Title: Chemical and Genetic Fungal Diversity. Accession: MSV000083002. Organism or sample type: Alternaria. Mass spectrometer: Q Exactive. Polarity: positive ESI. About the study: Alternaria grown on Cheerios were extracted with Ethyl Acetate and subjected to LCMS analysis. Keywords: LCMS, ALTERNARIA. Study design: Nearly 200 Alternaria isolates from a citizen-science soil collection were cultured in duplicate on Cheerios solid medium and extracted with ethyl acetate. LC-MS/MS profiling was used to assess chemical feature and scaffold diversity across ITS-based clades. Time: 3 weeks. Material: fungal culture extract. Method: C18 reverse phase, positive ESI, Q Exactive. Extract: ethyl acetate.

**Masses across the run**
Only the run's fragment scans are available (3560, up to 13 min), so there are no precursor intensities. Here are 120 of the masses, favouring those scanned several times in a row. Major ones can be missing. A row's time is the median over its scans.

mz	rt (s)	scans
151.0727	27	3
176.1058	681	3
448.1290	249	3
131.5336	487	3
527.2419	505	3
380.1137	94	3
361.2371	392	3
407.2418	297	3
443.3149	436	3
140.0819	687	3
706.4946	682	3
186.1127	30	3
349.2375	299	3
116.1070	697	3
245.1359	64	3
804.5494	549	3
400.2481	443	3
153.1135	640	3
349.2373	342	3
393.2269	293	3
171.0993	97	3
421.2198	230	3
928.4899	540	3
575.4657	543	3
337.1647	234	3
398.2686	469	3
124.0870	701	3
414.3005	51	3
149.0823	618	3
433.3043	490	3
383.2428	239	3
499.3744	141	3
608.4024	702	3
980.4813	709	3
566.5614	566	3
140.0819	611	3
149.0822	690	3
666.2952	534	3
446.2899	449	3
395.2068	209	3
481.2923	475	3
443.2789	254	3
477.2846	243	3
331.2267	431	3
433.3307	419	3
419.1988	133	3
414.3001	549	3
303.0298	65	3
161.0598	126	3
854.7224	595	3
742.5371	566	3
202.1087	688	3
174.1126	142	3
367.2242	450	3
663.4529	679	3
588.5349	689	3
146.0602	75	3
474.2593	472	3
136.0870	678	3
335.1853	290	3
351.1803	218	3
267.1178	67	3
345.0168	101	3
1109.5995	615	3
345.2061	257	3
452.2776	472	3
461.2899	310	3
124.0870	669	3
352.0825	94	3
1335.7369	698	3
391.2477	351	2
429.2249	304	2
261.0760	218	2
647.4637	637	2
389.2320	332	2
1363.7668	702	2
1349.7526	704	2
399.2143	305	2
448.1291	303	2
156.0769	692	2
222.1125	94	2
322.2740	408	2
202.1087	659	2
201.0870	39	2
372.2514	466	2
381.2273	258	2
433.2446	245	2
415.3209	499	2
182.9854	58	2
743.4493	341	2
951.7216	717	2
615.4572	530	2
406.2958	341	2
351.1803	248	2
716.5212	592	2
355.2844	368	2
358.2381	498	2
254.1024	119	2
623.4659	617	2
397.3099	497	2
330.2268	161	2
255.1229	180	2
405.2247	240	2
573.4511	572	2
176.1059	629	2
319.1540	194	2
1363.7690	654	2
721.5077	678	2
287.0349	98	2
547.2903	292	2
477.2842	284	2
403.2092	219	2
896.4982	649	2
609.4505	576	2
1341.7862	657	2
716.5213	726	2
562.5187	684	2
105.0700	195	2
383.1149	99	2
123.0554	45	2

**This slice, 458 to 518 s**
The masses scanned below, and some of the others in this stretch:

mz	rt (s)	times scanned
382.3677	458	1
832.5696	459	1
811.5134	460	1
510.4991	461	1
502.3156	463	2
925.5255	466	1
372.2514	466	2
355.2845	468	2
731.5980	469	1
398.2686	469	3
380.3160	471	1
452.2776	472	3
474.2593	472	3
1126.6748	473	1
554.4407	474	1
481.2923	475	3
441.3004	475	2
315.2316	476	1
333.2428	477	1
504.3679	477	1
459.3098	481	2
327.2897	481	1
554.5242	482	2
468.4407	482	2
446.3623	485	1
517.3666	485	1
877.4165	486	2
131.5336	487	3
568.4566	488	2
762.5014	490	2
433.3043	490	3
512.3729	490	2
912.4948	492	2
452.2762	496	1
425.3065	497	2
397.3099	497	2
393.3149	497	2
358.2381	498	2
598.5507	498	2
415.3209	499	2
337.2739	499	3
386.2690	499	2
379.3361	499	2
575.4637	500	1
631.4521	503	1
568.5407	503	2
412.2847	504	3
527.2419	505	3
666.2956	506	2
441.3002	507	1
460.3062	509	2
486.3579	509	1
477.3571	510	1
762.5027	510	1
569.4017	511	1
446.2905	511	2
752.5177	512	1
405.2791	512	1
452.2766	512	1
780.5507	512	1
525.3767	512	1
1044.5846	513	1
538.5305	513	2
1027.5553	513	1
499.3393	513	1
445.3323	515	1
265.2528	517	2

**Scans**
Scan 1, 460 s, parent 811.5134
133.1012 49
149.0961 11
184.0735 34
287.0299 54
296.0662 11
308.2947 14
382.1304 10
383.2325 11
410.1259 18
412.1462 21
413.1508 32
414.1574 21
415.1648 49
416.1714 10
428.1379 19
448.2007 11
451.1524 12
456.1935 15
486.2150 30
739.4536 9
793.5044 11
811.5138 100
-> Losses from the precursor: H2O to 793.5044. Low-mass fragments fit 149.0961 C10H13O+, 133.1012 C10H13+.

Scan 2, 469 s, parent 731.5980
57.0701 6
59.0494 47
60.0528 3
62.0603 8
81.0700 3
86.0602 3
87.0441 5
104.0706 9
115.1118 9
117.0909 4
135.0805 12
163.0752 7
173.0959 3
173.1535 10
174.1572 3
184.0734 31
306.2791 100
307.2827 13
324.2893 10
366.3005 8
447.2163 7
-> Low-mass fragments fit 173.1535 C10H21O2+, 135.0805 C9H11O+, 115.1118 C7H15O+, 104.0706 C4H10NO2+, 62.0603 C2H8NO+, 59.0494 C3H7O+, 57.0701 C4H9+.

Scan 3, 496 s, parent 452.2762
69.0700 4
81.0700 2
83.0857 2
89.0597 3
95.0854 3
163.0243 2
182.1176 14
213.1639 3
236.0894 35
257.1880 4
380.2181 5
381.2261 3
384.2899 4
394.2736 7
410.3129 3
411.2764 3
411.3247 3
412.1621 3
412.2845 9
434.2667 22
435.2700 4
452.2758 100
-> [M+Na]+ of C26H39NO4; a weak lead is Antibiotic PF 1052, CCC(C)C1C(=O)C(=C(O)C2C3C(C)CC(C)CC3C=CC2C2(C)OC2C)C(=O)N1C or something close to it. This scan alone may not settle the call. (p = 0.61).
Annotated peaks:
- 69.0700 C5H9+
- 81.0700 C6H9+
- 83.0857 C6H11+
- 95.0854 C7H11+
- 182.1176 C10H16NO2+
- 213.1639 C16H21+
- 236.0894 C10H15NNaO4+
- 257.1880 C16H26NaO+
- 384.2899 C25H38NO2+
- 394.2736 C26H36NO2+
- 412.2845 C26H38NO3+
- 434.2667 C26H37NNaO3+
- 452.2758 C26H39NNaO4+ precursor

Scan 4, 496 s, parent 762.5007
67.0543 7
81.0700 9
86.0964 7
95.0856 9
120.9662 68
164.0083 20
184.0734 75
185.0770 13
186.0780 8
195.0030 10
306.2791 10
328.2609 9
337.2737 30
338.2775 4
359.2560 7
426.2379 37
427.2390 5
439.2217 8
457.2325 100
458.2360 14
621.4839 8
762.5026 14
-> Ion formula probably C41H74NNaO8P+. (p = 0.71).
Annotated peaks:
- 67.0543 C5H7+
- 81.0700 C6H9+
- 86.0964 C5H12N+
- 95.0856 C7H11+
- 164.0083 C2H8NNaO4P+
- 195.0030 C3H9NaO6P+
- 306.2791 C20H36NO+
- 328.2609 C20H35NNaO+
- 337.2737 C21H37O3+
- 359.2560 C21H36NaO3+
- 426.2379 C20H38NNaO5P+
- 439.2217 C21H37NaO6P+
- 457.2325 C21H39NaO7P+
- 621.4839 C39H66NaO4+
- 762.5026 C41H74NNaO8P+ precursor

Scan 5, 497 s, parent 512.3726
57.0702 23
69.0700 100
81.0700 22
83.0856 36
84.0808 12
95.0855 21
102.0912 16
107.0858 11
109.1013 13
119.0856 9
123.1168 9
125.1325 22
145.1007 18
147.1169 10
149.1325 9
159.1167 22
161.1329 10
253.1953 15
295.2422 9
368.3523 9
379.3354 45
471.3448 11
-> Ion formula probably C32H50NO4+. (p = 0.60).
Annotated peaks:
- 57.0702 C4H9+
- 69.0700 C5H9+
- 81.0700 C6H9+
- 83.0856 C6H11+
- 84.0808 C5H10N+
- 95.0855 C7H11+
- 102.0912 C5H12NO+
- 107.0858 C8H11+
- 109.1013 C8H13+
- 119.0856 C9H11+
- 123.1168 C9H15+
- 125.1325 C9H17+
- 145.1007 C11H13+
- 147.1169 C11H15+
- 149.1325 C11H17+
- 159.1167 C12H15+
- 161.1329 C12H17+
- 253.1953 C19H25+
- 295.2422 C22H31+
- 379.3354 C28H43+
Candidates for C32H49NO4 [M+H]+, with the chance of each:
- 1-(ergostan-3beta-yl)-aspartate, CC(C)C(C)C=CC(C)C1CCC2C3=CC=C4CC(OC(=O)C(N)CC(=O)O)CCC4(C)C3CCC21C (41%)
- other (59%)

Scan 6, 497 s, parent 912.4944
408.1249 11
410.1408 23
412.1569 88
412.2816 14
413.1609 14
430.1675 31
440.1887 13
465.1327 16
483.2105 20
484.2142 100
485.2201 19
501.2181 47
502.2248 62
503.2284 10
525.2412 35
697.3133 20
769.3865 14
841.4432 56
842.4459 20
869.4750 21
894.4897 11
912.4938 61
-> No confident match or formula.

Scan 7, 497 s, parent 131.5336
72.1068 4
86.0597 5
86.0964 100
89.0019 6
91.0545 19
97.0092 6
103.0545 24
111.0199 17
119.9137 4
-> Unknown.

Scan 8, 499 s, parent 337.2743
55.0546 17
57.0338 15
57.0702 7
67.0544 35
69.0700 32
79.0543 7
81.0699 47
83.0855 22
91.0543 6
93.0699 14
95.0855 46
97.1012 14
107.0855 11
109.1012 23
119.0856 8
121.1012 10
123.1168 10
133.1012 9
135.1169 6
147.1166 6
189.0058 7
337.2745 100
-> Probably MG 18:2, C21H38O4, as [M+H-H2O]+. (p = 0.70).
Annotated peaks:
- 55.0546 C4H7+
- 57.0338 C3H5O+
- 57.0702 C4H9+
- 67.0544 C5H7+
- 69.0700 C5H9+
- 79.0543 C6H7+
- 81.0699 C6H9+
- 83.0855 C6H11+
- 91.0543 C7H7+
- 93.0699 C7H9+
- 95.0855 C7H11+
- 97.1012 C7H13+
- 107.0855 C8H11+
- 109.1012 C8H13+
- 119.0856 C9H11+
- 123.1168 C9H15+
- 133.1012 C10H13+
- 135.1169 C10H15+
- 147.1166 C11H15+
- 337.2745 C21H37O3+ precursor

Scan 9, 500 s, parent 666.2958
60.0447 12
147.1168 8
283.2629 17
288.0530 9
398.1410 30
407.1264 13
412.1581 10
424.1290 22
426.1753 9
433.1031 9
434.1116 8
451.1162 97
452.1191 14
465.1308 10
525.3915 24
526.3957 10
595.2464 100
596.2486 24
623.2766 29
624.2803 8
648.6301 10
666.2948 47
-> Low-mass fragments fit 147.1168 C11H15+, 60.0447 C2H6NO+.

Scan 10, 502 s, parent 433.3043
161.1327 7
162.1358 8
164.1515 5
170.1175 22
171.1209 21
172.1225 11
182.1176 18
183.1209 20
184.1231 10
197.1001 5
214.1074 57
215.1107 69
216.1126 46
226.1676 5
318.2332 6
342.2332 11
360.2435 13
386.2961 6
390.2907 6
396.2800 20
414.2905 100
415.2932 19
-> Low-mass fragments fit 170.1175 C9H16NO2+, 161.1327 C12H17+.

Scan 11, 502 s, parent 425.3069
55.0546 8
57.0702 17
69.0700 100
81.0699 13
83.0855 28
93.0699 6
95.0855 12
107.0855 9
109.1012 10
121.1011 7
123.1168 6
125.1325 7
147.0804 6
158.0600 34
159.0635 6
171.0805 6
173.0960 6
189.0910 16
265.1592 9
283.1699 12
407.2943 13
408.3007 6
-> Low-mass fragments fit 125.1325 C9H17+, 123.1168 C9H15+, 109.1012 C8H13+, 107.0855 C8H11+, 95.0855 C7H11+, 93.0699 C7H9+, 83.0855 C6H11+, 81.0699 C6H9+, 69.0700 C5H9+, 57.0702 C4H9+, 55.0546 C4H7+.

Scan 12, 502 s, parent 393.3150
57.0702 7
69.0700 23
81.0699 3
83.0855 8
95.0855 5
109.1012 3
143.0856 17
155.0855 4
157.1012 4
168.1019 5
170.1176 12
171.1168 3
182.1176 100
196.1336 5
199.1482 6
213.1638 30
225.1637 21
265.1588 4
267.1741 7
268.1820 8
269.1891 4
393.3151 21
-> The ion is C28H41O+. This scan alone may not settle the call. Much of the strong signal is not assigned to this ion.

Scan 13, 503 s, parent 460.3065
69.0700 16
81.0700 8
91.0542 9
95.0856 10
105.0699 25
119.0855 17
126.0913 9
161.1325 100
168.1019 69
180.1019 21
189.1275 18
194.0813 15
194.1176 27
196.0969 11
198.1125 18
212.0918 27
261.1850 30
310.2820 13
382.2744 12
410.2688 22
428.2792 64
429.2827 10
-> C27H42NO5+; most likely C27H41NO5 as [M+H]+. No structure assigned. (p = 0.87).
Annotated peaks:
- 69.0700 C5H9+
- 81.0700 C6H9+
- 91.0542 C7H7+
- 95.0856 C7H11+
- 105.0699 C8H9+
- 119.0855 C9H11+
- 126.0913 C7H12NO+
- 161.1325 C12H17+
- 168.1019 C9H14NO2+
- 180.1019 C10H14NO2+
- 189.1275 C13H17O+
- 194.0813 C10H12NO3+
- 194.1176 C11H16NO2+
- 196.0969 C10H14NO3+
- 198.1125 C10H16NO3+
- 212.0918 C10H14NO4+
- 261.1850 C17H25O2+
- 382.2744 C25H36NO2+
- 410.2688 C26H36NO3+
- 428.2792 C26H38NO4+

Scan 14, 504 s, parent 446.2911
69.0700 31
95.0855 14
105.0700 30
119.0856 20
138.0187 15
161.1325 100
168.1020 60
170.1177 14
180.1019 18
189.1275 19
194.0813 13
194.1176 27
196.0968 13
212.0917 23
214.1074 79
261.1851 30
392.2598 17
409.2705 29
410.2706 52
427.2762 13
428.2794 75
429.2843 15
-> Ion formula probably C26H40NO5+. This scan alone may not settle the call. (p = 0.63).
Annotated peaks:
- 69.0700 C5H9+
- 95.0855 C7H11+
- 105.0700 C8H9+
- 119.0856 C9H11+
- 138.0187 C6H4NO3+
- 161.1325 C12H17+
- 168.1020 C9H14NO2+
- 170.1177 C9H16NO2+
- 180.1019 C10H14NO2+
- 189.1275 C13H17O+
- 194.0813 C10H12NO3+
- 194.1176 C11H16NO2+
- 196.0968 C10H14NO3+
- 212.0917 C10H14NO4+
- 214.1074 C10H16NO4+
- 261.1851 C17H25O2+
- 392.2598 C26H34NO2+
- 428.2794 C26H38NO4+

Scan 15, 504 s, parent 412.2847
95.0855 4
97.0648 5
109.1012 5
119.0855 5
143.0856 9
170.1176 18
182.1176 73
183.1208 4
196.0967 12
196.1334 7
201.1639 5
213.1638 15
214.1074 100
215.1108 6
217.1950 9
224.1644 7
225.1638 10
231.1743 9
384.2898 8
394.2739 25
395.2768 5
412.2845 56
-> The ion is C26H38NO3+. (p = 0.99).
Annotated peaks:
- 95.0855 C7H11+
- 97.0648 C6H9O+
- 109.1012 C8H13+
- 119.0855 C9H11+
- 143.0856 C11H11+
- 170.1176 C9H16NO2+
- 182.1176 C10H16NO2+
- 196.0967 C10H14NO3+
- 196.1334 C11H18NO2+
- 201.1639 C15H21+
- 213.1638 C16H21+
- 217.1950 C16H25+
- 224.1644 C13H22NO2+
- 225.1638 C17H21+
- 231.1743 C16H23O+
- 384.2898 C25H38NO2+
- 394.2739 C26H36NO2+
- 412.2845 C26H38NO3+ precursor

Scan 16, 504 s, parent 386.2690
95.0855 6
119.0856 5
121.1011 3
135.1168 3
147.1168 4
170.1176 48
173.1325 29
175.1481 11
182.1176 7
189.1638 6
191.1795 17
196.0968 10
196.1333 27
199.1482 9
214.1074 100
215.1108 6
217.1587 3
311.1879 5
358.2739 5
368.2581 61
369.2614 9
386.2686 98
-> C24H36NO3+; most likely C24H35NO3 as [M+H]+. No structure assigned. (p = 0.92).
Annotated peaks:
- 95.0855 C7H11+
- 119.0856 C9H11+
- 170.1176 C9H16NO2+
- 173.1325 C13H17+
- 175.1481 C13H19+
- 182.1176 C10H16NO2+
- 189.1638 C14H21+
- 191.1795 C14H23+
- 196.0968 C10H14NO3+
- 196.1333 C11H18NO2+
- 199.1482 C15H19+
- 358.2739 C23H36NO2+
- 368.2581 C24H34NO2+
- 386.2686 C24H36NO3+ precursor

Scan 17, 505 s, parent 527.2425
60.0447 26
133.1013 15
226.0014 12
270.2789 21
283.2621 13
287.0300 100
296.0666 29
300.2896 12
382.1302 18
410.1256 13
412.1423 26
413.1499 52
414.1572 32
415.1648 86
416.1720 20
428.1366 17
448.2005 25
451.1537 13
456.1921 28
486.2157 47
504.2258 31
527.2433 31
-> Low-mass fragments fit 133.1013 C10H13+, 60.0447 C2H6NO+.

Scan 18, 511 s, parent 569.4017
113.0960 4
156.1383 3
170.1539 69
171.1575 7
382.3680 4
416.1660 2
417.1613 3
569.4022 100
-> The ion is C30H58NaO8+. Another ion of the same compound would help confirm this.

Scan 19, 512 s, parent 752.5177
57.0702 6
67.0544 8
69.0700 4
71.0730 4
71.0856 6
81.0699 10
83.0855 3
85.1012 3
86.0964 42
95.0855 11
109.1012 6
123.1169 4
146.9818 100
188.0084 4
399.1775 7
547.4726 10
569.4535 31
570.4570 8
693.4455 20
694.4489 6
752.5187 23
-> C40H76NNaO8P+; most likely C40H76NO8P as [M+Na]+. No structure assigned. (p = 0.85).
Annotated peaks:
- 57.0702 C4H9+
- 67.0544 C5H7+
- 69.0700 C5H9+
- 71.0856 C5H11+
- 81.0699 C6H9+
- 86.0964 C5H12N+
- 95.0855 C7H11+
- 109.1012 C8H13+
- 146.9818 C2H5NaO4P+
- 188.0084 C4H8NNaO4P+
- 547.4726 C35H63O4+
- 693.4455 C37H67NaO8P+
- 752.5187 C40H76NNaO8P+ precursor

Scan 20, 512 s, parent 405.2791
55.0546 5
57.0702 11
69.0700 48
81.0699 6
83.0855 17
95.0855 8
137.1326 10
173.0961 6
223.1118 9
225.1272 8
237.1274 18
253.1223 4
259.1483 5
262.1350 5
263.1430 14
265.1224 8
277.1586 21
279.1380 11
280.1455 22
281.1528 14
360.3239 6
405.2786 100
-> Ion formula probably C28H37O2+. (p = 0.55).
Annotated peaks:
- 55.0546 C4H7+
- 57.0702 C4H9+
- 69.0700 C5H9+
- 81.0699 C6H9+
- 83.0855 C6H11+
- 95.0855 C7H11+
- 137.1326 C10H17+
- 173.0961 C12H13O+
- 223.1118 C16H15O+
- 225.1272 C16H17O+
- 237.1274 C17H17O+
- 253.1223 C17H17O2+
- 259.1483 C20H19+
- 263.1430 C19H19O+
- 265.1224 C18H17O2+
- 277.1586 C20H21O+
- 279.1380 C19H19O2+
- 280.1455 C19H20O2+•
- 281.1528 C19H21O2+
- 405.2786 C28H37O2+ precursor

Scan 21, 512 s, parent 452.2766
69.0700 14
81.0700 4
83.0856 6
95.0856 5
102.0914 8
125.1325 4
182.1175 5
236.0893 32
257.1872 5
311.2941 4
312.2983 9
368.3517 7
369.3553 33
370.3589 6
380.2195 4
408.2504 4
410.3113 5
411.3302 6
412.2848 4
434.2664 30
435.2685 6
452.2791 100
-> Ion formula probably C26H39NNaO4+. This scan alone may not settle the call. (p = 0.84).
Annotated peaks:
- 69.0700 C5H9+
- 81.0700 C6H9+
- 83.0856 C6H11+
- 95.0856 C7H11+
- 102.0914 C5H12NO+
- 125.1325 C9H17+
- 182.1175 C10H16NO2+
- 236.0893 C10H15NNaO4+
- 257.1872 C16H26NaO+
- 380.2195 C22H31NNaO3+
- 408.2504 C24H35NNaO3+
- 412.2848 C26H38NO3+
- 434.2664 C26H37NNaO3+
- 452.2791 C26H39NNaO4+ precursor

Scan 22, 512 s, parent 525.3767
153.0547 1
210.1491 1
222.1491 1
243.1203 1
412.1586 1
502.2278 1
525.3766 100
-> Ion formula probably C28H54NaO7+. Another ion of the same compound would help confirm this.

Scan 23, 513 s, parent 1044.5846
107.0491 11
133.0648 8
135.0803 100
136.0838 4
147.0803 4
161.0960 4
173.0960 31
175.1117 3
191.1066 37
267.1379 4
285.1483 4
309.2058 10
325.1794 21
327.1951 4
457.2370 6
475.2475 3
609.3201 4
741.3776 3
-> C63H82NO12+; most likely C63H78O12 as [M+NH4]+. No structure assigned. (p = 0.77).
Annotated peaks:
- 107.0491 C7H7O+
- 133.0648 C9H9O+
- 135.0803 C9H11O+
- 173.0960 C12H13O+
- 191.1066 C12H15O2+
- 309.2058 C18H29O4+
- 325.1794 C21H25O3+
- 457.2370 C30H33O4+

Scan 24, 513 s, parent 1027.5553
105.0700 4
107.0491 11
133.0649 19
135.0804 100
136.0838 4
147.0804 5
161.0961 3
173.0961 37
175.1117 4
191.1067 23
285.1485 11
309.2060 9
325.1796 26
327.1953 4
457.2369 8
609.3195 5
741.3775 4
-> Elutes with scan 23, and together they fit one molecule, C63H78O12, as [M+NH4]+ there and [M+H]+ here. That would make the ion C63H79O12+.
Annotated peaks:
- 105.0700 C8H9+
- 107.0491 C7H7O+
- 133.0649 C9H9O+
- 135.0804 C9H11O+
- 147.0804 C10H11O+
- 173.0961 C12H13O+
- 191.1067 C12H15O2+
- 285.1485 C18H21O3+
- 309.2060 C18H29O4+
- 325.1796 C21H25O3+
- 457.2369 C30H33O4+
- 609.3195 C39H45O6+

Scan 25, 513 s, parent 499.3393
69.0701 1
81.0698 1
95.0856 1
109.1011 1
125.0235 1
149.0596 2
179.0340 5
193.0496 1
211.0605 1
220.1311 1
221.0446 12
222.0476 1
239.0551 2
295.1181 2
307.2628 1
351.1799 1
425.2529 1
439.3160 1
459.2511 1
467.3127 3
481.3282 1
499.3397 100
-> Ion formula probably C29H48NaO5+.

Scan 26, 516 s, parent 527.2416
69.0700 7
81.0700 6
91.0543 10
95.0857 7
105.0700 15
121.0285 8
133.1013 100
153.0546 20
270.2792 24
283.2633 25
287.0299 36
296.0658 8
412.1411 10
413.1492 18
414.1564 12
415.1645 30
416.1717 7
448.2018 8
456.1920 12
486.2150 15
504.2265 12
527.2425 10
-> Low-mass fragments fit 153.0546 C8H9O3+, 133.1013 C10H13+, 105.0700 C8H9+, 95.0857 C7H11+, 91.0543 C7H7+, 81.0700 C6H9+, 69.0700 C5H9+.

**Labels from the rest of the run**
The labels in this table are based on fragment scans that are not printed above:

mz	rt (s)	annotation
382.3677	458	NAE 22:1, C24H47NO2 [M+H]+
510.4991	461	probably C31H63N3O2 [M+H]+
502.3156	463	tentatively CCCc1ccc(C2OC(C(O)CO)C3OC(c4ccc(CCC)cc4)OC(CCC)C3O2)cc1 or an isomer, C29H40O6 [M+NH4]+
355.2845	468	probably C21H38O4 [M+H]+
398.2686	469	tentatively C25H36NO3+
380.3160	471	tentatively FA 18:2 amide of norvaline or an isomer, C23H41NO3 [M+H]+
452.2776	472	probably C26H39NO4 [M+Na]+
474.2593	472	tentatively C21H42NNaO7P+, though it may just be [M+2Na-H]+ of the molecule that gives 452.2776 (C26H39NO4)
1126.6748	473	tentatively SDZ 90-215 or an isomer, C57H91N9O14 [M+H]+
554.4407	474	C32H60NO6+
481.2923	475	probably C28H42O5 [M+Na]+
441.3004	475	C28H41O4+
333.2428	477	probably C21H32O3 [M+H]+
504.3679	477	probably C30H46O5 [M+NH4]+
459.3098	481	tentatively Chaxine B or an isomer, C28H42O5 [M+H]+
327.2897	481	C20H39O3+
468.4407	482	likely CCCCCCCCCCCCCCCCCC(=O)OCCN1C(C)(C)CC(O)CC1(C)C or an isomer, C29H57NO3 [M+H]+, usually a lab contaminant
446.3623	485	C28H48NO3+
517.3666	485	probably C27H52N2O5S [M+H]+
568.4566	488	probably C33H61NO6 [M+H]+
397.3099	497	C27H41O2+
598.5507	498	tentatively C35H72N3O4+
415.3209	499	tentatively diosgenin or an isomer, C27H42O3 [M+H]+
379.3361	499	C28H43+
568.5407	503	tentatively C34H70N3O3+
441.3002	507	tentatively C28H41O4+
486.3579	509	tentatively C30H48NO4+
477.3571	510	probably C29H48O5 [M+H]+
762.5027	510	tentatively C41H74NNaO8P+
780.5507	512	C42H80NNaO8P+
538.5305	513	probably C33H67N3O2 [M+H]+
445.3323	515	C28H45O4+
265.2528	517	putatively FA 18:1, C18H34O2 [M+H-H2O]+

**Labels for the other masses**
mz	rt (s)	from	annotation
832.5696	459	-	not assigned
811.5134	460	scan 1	not assigned
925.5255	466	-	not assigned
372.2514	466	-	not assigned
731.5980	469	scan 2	not assigned
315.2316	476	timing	probably [M+H-H2O]+ of the molecule that gives 333.2428 (C21H32O3)
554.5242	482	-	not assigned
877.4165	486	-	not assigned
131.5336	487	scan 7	not assigned
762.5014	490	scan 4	tentatively C41H74NNaO8P+
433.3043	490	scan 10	not assigned
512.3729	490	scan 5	tentatively C32H50NO4+
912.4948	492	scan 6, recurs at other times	not assigned (perhaps background, or a peak's tail)
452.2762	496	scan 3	tentatively Antibiotic PF 1052 or an isomer, C26H39NO4 [M+Na]+
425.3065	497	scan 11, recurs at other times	not assigned (perhaps background, or a peak's tail)
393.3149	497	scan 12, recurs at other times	probably C28H41O+ (the spectrum may be mixed) (perhaps background, or a peak's tail)
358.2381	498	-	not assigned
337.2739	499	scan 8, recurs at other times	likely MG 18:2, C21H38O4 [M+H-H2O]+ (perhaps background, or a peak's tail)
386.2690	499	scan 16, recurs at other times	probably C24H35NO3 [M+H]+ (perhaps background, or a peak's tail)
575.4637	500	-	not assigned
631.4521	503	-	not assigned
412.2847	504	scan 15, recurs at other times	C26H38NO3+ (perhaps background, or a peak's tail)
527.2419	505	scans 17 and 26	not assigned
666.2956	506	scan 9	not assigned
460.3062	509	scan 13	probably C27H41NO5 [M+H]+
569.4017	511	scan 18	probably C30H58NaO8+
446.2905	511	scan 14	tentatively C26H40NO5+
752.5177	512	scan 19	probably C40H76NO8P [M+Na]+
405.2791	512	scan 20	tentatively C28H37O2+
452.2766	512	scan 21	tentatively C26H39NNaO4+
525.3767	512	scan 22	tentatively C28H54NaO7+
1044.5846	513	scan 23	probably C63H78O12 [M+NH4]+
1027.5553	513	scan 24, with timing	probably [M+H]+ of the molecule that gives 1044.5846 (C63H78O12)
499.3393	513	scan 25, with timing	probably [M+Na]+ of the molecule that gives 477.3571 (C29H48O5)

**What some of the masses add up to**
- At 477 s, 2 masses probably come from one molecule, C21H32O3: 333.2428 [M+H]+ and 315.2316 [M+H-H2O]+.
- At 510 s, 2 masses probably come from one molecule, C29H48O5: 477.3571 [M+H]+ and 499.3393 [M+Na]+.
- At 513 s, 2 masses probably come from one molecule, C63H78O12: 1044.5846 [M+NH4]+ and 1027.5553 [M+H]+.